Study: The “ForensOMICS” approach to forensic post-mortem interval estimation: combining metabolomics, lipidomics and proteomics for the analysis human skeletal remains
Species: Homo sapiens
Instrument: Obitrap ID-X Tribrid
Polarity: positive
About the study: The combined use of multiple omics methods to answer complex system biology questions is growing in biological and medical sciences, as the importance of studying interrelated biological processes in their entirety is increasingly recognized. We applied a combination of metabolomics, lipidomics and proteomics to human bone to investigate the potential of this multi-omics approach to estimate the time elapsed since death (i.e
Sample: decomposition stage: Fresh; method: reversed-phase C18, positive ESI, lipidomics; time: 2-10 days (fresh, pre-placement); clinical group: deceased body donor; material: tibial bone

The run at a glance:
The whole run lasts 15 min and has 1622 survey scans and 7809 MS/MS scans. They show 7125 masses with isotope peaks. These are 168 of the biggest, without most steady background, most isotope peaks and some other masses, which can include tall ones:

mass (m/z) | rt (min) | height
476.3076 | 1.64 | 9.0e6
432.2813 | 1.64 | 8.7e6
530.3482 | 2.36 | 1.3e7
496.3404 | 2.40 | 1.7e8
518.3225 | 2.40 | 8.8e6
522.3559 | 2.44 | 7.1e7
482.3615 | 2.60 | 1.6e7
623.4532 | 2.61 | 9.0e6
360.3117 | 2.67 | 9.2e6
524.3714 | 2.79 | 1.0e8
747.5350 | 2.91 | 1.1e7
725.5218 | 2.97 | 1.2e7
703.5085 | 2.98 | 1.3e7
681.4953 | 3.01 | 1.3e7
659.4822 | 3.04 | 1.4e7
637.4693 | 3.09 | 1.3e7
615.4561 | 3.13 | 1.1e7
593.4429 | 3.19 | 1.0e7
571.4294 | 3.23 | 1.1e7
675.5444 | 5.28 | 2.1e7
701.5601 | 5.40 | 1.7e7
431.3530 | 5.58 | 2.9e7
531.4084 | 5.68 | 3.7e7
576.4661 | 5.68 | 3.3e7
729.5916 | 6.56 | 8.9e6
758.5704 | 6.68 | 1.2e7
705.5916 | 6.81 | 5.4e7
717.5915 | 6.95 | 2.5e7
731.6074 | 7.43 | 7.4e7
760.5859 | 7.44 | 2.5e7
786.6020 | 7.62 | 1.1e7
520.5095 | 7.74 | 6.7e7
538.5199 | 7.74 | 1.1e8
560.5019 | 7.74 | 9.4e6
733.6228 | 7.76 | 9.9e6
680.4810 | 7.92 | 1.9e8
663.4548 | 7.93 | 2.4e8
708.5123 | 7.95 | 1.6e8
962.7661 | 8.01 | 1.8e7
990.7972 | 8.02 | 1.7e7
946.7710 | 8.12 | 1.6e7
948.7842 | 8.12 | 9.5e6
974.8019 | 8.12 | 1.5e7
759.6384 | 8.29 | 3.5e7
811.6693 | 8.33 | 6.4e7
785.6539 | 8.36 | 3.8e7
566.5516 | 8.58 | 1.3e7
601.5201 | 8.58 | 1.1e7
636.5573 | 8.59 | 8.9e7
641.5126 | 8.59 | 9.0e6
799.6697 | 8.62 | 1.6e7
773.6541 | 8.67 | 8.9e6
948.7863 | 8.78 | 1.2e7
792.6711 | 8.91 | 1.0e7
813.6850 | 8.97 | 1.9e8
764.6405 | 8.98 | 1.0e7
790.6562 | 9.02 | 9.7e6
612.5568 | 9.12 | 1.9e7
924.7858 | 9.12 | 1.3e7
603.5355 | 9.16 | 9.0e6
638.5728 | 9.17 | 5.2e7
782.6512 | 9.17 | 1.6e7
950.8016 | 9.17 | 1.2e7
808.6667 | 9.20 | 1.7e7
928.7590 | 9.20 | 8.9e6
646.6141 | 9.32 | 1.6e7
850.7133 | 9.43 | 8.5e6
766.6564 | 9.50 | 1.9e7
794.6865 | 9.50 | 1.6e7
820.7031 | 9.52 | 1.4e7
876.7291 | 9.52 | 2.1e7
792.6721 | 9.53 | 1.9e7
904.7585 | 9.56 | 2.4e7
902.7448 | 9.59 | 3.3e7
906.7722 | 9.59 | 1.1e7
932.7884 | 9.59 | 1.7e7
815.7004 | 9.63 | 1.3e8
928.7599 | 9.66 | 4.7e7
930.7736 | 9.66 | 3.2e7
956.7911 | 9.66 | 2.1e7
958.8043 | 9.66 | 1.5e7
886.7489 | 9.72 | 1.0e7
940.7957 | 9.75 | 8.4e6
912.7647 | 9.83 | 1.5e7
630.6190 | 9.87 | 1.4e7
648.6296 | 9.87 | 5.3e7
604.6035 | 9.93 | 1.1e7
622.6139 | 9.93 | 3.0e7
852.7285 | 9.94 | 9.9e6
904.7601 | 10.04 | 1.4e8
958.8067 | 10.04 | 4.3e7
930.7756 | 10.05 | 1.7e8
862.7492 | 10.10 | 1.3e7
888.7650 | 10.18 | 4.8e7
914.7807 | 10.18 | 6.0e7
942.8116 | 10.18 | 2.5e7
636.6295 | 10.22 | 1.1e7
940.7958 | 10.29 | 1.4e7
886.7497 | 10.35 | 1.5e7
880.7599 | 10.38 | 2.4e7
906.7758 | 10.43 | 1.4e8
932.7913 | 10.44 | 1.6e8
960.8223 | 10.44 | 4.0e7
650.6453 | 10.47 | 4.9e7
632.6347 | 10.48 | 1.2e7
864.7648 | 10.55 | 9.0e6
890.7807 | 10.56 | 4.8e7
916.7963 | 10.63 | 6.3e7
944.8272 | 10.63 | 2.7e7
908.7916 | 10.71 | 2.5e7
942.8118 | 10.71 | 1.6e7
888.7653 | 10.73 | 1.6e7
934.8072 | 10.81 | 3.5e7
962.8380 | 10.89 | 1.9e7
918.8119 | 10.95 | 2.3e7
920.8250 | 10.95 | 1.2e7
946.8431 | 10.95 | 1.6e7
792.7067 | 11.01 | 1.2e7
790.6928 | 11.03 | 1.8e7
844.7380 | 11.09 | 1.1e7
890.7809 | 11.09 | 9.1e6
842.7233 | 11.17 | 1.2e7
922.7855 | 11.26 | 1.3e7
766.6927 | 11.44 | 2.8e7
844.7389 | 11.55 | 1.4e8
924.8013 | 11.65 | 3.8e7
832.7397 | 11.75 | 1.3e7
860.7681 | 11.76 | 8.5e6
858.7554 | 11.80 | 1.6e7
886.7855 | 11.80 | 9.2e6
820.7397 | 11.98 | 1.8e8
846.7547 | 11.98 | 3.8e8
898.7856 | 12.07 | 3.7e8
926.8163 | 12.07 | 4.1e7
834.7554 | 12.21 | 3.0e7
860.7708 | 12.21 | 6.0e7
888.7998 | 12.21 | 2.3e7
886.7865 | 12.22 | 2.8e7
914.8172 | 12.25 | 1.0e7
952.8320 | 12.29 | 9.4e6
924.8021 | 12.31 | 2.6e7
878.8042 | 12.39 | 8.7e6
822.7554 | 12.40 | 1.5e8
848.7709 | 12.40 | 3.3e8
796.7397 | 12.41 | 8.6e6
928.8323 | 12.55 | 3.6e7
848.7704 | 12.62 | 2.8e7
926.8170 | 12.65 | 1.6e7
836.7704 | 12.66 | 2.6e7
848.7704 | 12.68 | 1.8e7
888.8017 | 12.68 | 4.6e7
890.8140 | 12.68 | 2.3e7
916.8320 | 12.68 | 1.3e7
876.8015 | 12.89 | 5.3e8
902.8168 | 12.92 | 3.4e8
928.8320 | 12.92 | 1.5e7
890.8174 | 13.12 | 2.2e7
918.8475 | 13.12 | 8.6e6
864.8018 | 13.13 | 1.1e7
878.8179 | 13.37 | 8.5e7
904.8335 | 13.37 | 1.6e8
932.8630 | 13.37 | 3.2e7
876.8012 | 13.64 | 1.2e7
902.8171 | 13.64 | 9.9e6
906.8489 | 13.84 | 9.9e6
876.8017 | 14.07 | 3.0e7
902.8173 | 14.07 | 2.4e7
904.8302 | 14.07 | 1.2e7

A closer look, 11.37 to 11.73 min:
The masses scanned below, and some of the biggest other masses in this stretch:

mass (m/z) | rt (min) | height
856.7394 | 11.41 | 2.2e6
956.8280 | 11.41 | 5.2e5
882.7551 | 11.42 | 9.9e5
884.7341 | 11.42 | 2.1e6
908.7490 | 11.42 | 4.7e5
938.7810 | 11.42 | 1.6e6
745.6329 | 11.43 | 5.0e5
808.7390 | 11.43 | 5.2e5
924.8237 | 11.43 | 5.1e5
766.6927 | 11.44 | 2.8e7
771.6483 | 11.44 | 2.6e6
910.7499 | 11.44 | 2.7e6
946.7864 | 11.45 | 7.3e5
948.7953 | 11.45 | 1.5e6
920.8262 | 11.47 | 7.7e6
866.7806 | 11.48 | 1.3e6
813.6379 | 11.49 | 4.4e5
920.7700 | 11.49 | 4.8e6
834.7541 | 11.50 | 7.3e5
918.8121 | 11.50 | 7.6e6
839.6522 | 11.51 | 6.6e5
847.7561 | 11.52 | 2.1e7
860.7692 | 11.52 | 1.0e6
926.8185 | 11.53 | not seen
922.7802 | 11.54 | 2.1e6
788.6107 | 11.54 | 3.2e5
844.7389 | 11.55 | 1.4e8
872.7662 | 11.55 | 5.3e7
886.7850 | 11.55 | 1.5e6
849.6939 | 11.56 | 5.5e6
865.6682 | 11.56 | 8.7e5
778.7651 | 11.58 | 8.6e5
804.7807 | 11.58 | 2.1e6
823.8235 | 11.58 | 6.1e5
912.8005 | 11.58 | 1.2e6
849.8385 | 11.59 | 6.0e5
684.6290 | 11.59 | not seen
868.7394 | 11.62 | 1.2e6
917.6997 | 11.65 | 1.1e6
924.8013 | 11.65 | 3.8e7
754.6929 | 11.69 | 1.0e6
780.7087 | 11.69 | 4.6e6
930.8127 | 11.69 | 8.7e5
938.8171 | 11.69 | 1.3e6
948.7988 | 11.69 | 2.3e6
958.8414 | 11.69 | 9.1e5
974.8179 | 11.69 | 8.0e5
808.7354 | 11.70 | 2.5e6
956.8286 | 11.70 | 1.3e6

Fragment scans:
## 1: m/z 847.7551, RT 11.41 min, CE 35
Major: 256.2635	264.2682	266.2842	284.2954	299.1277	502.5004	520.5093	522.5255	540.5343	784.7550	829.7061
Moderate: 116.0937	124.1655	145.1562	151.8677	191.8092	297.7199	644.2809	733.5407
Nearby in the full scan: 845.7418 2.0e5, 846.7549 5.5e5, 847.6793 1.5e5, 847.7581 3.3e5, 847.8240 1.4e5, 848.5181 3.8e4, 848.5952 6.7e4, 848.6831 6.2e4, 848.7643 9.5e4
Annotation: Ion formula probably C53H100NO6+. Class: Glycerolipids. The selected precursor is its M+1 isotope peak.

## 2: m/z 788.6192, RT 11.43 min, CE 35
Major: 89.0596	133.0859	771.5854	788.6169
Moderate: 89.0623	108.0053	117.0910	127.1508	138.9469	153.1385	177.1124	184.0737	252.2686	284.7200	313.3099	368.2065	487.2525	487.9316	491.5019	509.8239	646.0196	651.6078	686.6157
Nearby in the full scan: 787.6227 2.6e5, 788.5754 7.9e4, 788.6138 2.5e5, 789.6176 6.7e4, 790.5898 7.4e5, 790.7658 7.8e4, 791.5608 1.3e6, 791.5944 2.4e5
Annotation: By mass alone: 153.1385 C9H17N2+, 133.0859 C6H13O3+, 117.0910 C6H13O2+, 89.0596 C4H9O2+. Commonly read as 133.0859 (polyethylene glycol unit), 89.0596 (polyethylene glycol unit), though other structures fit.

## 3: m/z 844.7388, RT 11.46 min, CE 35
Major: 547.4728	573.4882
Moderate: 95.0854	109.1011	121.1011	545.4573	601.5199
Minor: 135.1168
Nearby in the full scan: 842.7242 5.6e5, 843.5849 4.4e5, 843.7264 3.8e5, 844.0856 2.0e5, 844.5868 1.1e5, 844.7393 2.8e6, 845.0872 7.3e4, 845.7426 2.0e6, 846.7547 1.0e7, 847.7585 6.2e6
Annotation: Level 3: TG 50:4 | C53H94O6 | [M+NH4]+. Sum composition; the individual chains are not resolved.
Fragment ions:
- 601.5199: C39H69O4+
- 573.4882: C37H65O4+
- 547.4728: C35H63O4+
- 545.4573: C35H61O4+
- 135.1168: C10H15+
- 121.1011: C9H13+
- 109.1011: C8H13+
- 95.0854: C7H11+

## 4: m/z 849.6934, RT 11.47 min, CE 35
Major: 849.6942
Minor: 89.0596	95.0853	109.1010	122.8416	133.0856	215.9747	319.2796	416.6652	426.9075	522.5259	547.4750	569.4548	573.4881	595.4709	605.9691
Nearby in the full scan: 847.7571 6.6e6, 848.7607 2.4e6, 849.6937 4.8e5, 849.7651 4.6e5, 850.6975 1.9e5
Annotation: Elutes with scan 3, and the two masses fit one molecule, C53H94O6, as [M+NH4]+ there and [M+Na]+ here. That would make the ion C53H94NaO6+.
Fragment ions:
- 849.6942: C53H94NaO6+ precursor
- 573.4881: C37H65O4+
- 109.1010: C8H13+
- 95.0853: C7H11+

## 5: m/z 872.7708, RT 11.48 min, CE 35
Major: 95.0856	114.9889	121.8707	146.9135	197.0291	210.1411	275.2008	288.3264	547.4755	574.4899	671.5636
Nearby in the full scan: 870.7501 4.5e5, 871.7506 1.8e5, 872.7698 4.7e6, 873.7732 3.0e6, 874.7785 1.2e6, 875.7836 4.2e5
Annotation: Ion formula probably C55H102NO6+.

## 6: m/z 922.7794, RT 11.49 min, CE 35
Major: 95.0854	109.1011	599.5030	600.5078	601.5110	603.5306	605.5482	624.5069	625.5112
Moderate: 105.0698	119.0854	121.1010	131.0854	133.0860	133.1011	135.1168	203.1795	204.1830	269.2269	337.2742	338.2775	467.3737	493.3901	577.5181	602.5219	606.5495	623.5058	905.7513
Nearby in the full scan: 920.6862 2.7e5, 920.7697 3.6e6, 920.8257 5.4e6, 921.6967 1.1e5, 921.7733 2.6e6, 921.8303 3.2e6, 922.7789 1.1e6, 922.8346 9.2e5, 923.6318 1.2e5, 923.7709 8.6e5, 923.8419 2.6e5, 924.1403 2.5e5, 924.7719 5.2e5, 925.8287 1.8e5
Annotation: Ion formula C59H102NO6+; adduct and structure open. The selected precursor is its M+2 isotope peak.

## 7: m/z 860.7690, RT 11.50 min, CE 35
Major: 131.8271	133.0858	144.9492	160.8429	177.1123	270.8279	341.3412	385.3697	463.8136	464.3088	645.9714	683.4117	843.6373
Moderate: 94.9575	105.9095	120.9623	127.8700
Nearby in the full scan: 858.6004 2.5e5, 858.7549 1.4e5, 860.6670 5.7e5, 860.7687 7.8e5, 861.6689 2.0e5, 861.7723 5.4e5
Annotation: Ion formula probably C54H102NO6+. A better scan would help confirm this.

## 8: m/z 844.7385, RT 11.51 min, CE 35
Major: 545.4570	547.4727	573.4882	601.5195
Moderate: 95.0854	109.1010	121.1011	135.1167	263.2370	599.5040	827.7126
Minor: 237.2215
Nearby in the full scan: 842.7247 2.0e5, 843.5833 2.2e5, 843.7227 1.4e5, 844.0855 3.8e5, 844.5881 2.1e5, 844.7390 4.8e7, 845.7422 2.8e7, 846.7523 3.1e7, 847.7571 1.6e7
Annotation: [M+NH4]+ of TG 50:4, C53H94O6 (rule-based lipid annotation).
Fragment ions:
- 827.7126: C53H95O6+ (loss of NH3)
- 601.5195: C39H69O4+
- 599.5040: C39H67O4+
- 573.4882: C37H65O4+
- 547.4727: C35H63O4+
- 545.4570: C35H61O4+
- 263.2370: C18H31O+
- 237.2215: C16H29O+
- 135.1167: C10H15+
- 121.1011: C9H13+
- 109.1010: C8H13+
- 95.0854: C7H11+

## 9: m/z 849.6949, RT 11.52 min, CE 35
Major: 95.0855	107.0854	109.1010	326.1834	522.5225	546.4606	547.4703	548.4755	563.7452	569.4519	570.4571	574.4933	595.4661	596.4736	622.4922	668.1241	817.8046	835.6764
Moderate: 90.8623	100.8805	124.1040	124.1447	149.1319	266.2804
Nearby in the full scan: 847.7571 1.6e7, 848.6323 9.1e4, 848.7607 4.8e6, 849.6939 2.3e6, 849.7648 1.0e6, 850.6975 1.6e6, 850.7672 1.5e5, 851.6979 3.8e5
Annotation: Appears at about the same time as scan 3, and together they fit one molecule, C53H94O6, as [M+NH4]+ there and [M+Na]+ here. The ion is then C53H94NaO6+.
Fragment ions:
- 835.6764: C52H92NaO6+ (loss of CH2)
- 622.4922: C39H67NaO4+•
- 569.4519: C35H62NaO4+
- 149.1319: C11H17+
- 109.1010: C8H13+
- 107.0854: C8H11+
- 95.0855: C7H11+

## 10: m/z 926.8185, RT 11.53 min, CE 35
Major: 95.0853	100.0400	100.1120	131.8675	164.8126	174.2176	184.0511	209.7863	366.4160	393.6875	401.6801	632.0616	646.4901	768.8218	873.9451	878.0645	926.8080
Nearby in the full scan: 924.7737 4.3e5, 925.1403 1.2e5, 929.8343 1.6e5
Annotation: Ion formula probably C59H108NO6+.

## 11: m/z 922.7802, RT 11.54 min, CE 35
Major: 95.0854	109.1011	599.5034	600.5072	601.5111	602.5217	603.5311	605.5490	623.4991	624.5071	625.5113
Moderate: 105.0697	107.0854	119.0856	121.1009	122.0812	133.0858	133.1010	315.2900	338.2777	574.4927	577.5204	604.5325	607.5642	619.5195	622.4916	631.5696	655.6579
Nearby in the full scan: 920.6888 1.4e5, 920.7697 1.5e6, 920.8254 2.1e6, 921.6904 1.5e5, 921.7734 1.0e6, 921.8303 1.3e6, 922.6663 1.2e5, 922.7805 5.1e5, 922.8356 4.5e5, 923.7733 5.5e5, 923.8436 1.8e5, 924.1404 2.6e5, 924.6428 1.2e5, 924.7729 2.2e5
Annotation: Ion formula probably C59H102NO6+. The selected precursor is its M+2 isotope peak. The spectrum may be mixed.

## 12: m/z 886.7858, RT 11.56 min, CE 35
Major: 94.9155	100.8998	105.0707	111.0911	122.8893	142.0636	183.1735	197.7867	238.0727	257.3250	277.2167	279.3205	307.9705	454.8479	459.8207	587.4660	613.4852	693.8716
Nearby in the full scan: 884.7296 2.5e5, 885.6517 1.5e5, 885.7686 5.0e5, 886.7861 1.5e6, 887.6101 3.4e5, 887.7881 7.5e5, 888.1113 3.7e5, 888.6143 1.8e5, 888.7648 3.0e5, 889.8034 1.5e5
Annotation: Ion formula probably C56H104NO6+.

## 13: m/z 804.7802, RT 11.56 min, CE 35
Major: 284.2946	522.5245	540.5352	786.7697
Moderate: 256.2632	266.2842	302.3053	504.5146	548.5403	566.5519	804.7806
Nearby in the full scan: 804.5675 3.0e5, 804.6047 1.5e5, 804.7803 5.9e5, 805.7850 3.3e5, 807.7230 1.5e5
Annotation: Ion C52H102NO4+, likely [M+H]+ of C52H101NO4; structure open.
Fragment ions:
- 804.7806: C52H102NO4+ precursor
- 786.7697: C52H100NO3+ (loss of H2O)
- 566.5519: C36H72NO3+
- 548.5403: C36H70NO2+
- 540.5352: C34H70NO3+
- 522.5245: C34H68NO2+
- 504.5146: C34H66NO+
- 302.3053: C18H40NO2+
- 284.2946: C18H38NO+
- 266.2842: C18H36N+
- 256.2632: C16H34NO+

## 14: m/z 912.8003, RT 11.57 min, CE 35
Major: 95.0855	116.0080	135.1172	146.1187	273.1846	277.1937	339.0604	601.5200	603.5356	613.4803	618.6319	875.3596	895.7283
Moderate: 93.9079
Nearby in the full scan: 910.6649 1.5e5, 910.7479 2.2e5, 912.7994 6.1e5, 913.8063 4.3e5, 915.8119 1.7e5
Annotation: Ion formula probably C58H106NO6+. Class: Glycerolipids.
Fragment ions:
- 613.4803: C39H65O5+
- 603.5356: C39H71O4+
- 601.5200: C39H69O4+
- 273.1846: C18H25O2+
- 135.1172: C10H15+
- 95.0855: C7H11+

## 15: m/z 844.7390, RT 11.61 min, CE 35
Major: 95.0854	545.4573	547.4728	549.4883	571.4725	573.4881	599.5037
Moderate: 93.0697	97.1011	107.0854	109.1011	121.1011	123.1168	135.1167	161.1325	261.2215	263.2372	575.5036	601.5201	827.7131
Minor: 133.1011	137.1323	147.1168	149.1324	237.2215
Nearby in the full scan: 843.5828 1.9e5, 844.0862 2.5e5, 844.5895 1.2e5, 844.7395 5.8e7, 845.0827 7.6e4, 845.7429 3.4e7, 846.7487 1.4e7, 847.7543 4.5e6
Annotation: Level 3: TG 50:4 | C53H94O6 | [M+NH4]+. Only the total of carbons and double bonds is known.
Fragment ions:
- 827.7131: C53H95O6+ (loss of NH3)
- 601.5201: C39H69O4+
- 599.5037: C39H67O4+
- 575.5036: C37H67O4+
- 573.4881: C37H65O4+
- 571.4725: C37H63O4+
- 549.4883: C35H65O4+
- 547.4728: C35H63O4+
- 545.4573: C35H61O4+
- 263.2372: C18H31O+
- 261.2215: C18H29O+
- 237.2215: C16H29O+
- 161.1325: C12H17+
- 149.1324: C11H17+
- 147.1168: C11H15+
- 137.1323: C10H17+
- 135.1167: C10H15+
- 133.1011: C10H13+
- 123.1168: C9H15+
- 121.1011: C9H13+
- 109.1011: C8H13+
- 107.0854: C8H11+
- 97.1011: C7H13+
- 95.0854: C7H11+
- 93.0697: C7H9+

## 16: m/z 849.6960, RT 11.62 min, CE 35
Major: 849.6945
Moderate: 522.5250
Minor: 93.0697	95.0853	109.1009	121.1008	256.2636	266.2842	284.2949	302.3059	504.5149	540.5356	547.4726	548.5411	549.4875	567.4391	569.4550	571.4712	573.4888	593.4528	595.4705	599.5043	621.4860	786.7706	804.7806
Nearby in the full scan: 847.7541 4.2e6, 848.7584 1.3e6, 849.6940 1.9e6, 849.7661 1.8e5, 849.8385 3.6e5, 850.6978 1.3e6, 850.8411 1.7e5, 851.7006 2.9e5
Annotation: Appears at about the same time as scan 3, and the two masses fit one molecule, C53H94O6, as [M+NH4]+ there and [M+Na]+ here. That would make the ion C53H94NaO6+.

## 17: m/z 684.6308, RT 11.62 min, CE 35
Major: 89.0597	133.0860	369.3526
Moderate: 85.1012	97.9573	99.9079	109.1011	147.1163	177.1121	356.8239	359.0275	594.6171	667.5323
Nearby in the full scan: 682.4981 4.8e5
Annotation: Probably CE 18:1;O, C45H78O3, as [M+NH4]+.
Fragment ions:
- 369.3526: C27H45+
- 147.1163: C11H15+
- 109.1011: C8H13+
- 85.1012: C6H13+

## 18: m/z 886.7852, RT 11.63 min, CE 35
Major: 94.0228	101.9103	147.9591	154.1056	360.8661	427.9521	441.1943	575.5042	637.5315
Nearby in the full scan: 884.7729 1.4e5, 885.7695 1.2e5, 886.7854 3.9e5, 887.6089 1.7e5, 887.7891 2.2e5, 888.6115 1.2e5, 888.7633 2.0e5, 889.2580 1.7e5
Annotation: Ion formula probably C56H104NO6+.

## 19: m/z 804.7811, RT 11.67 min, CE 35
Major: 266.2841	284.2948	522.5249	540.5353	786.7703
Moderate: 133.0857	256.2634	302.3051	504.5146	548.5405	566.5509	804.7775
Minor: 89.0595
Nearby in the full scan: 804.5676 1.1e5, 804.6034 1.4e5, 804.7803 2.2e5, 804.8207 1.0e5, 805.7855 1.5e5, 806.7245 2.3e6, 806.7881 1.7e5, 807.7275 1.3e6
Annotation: Ion C52H102NO4+, likely [M+H]+ of C52H101NO4; structure open. Class: Sphingolipids. The spectrum may be mixed.
Fragment ions:
- 804.7775: C52H102NO4+ precursor
- 786.7703: C52H100NO3+ (loss of H2O)
- 566.5509: C36H72NO3+
- 548.5405: C36H70NO2+
- 540.5353: C34H70NO3+
- 522.5249: C34H68NO2+
- 504.5146: C34H66NO+
- 302.3051: C18H40NO2+
- 284.2948: C18H38NO+
- 266.2841: C18H36N+
- 256.2634: C16H34NO+

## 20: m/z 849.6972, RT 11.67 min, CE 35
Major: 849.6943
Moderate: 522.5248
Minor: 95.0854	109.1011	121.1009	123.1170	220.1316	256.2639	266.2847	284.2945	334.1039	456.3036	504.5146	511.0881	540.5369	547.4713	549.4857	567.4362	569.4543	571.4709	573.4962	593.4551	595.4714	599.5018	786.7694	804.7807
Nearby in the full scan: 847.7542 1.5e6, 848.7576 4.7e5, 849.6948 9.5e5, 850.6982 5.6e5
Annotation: This mass peaks at the same time as that of scan 3, and together they fit one molecule, C53H94O6, as [M+NH4]+ there and [M+Na]+ here. The ion is then C53H94NaO6+.

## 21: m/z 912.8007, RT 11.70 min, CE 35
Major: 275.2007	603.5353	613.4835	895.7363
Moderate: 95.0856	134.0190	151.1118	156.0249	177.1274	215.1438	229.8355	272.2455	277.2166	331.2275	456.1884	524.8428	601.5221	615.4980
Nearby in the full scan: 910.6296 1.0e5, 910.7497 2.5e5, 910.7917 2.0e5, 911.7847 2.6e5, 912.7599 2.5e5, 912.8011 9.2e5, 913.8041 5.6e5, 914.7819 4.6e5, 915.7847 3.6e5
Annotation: Ion C58H106NO6+, likely [M+NH4]+ of C58H102O6; structure open.
Fragment ions:
- 615.4980: C39H67O5+
- 613.4835: C39H65O5+
- 603.5353: C39H71O4+
- 331.2275: C21H31O3+
- 277.2166: C18H29O2+
- 275.2007: C18H27O2+
- 215.1438: C15H19O+
- 177.1274: C12H17O+
- 151.1118: C10H15O+
- 95.0856: C7H11+

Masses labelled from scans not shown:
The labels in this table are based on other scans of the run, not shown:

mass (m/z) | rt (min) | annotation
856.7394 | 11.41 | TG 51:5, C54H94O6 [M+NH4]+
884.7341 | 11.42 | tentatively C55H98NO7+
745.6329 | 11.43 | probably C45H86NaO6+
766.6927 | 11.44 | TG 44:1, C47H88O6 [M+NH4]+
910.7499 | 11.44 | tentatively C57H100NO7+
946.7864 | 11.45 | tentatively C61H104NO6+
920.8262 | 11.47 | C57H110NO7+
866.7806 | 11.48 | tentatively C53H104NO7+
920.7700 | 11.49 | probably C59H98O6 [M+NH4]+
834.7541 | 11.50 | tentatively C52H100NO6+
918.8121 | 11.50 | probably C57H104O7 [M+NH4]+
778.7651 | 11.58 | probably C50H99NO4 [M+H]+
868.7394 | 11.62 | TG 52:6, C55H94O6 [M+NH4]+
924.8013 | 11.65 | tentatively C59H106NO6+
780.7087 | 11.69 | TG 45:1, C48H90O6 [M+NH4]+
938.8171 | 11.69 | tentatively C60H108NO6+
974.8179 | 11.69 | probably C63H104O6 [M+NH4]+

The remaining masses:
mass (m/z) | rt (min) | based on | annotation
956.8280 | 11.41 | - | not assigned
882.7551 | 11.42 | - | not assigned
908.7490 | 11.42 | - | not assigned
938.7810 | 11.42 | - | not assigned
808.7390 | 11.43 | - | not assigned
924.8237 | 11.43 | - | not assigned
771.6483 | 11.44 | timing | probably [M+Na]+ of the molecule that gives 766.6927 (TG 44:1)
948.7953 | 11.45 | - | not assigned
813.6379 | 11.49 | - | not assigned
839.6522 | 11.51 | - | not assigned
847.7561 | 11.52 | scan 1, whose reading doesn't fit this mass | not assigned
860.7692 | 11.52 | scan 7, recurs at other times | tentatively C54H102NO6+ (perhaps background, or a peak's tail)
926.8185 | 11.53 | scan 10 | tentatively C59H108NO6+ (not in the survey scan, so doubtful)
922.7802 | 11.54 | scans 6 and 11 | perhaps an isotope peak of C59H102NO6+
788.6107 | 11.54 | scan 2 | not assigned
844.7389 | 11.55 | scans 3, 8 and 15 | TG 50:4, C53H94O6 [M+NH4]+
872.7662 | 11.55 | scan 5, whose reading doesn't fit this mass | not assigned
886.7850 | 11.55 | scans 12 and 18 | tentatively C56H104NO6+
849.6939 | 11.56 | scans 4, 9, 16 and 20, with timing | probably [M+Na]+ of the molecule that gives 844.7389 (TG 50:4)
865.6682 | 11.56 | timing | probably [M+K]+ of the molecule that gives 844.7389 (TG 50:4)
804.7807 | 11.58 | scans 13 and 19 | probably C52H101NO4 [M+H]+
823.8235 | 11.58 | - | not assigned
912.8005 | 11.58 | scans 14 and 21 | probably C58H102O6 [M+NH4]+
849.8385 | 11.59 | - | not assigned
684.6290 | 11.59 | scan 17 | likely CE 18:1;O, C45H78O3 [M+NH4]+ (not in the survey scan, so doubtful)
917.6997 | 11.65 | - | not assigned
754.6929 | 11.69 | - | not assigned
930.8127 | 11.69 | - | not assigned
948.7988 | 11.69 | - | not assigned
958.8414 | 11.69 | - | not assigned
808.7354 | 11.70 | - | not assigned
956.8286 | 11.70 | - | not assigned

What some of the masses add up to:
- At 11.44 min, 2 masses probably come from one molecule, TG 44:1 (C47H88O6): 766.6927 [M+NH4]+ and 771.6483 [M+Na]+.
- At 11.55 min, 3 masses probably come from one molecule, TG 50:4 (C53H94O6): 844.7389 [M+NH4]+, 849.6939 [M+Na]+ and 865.6682 [M+K]+.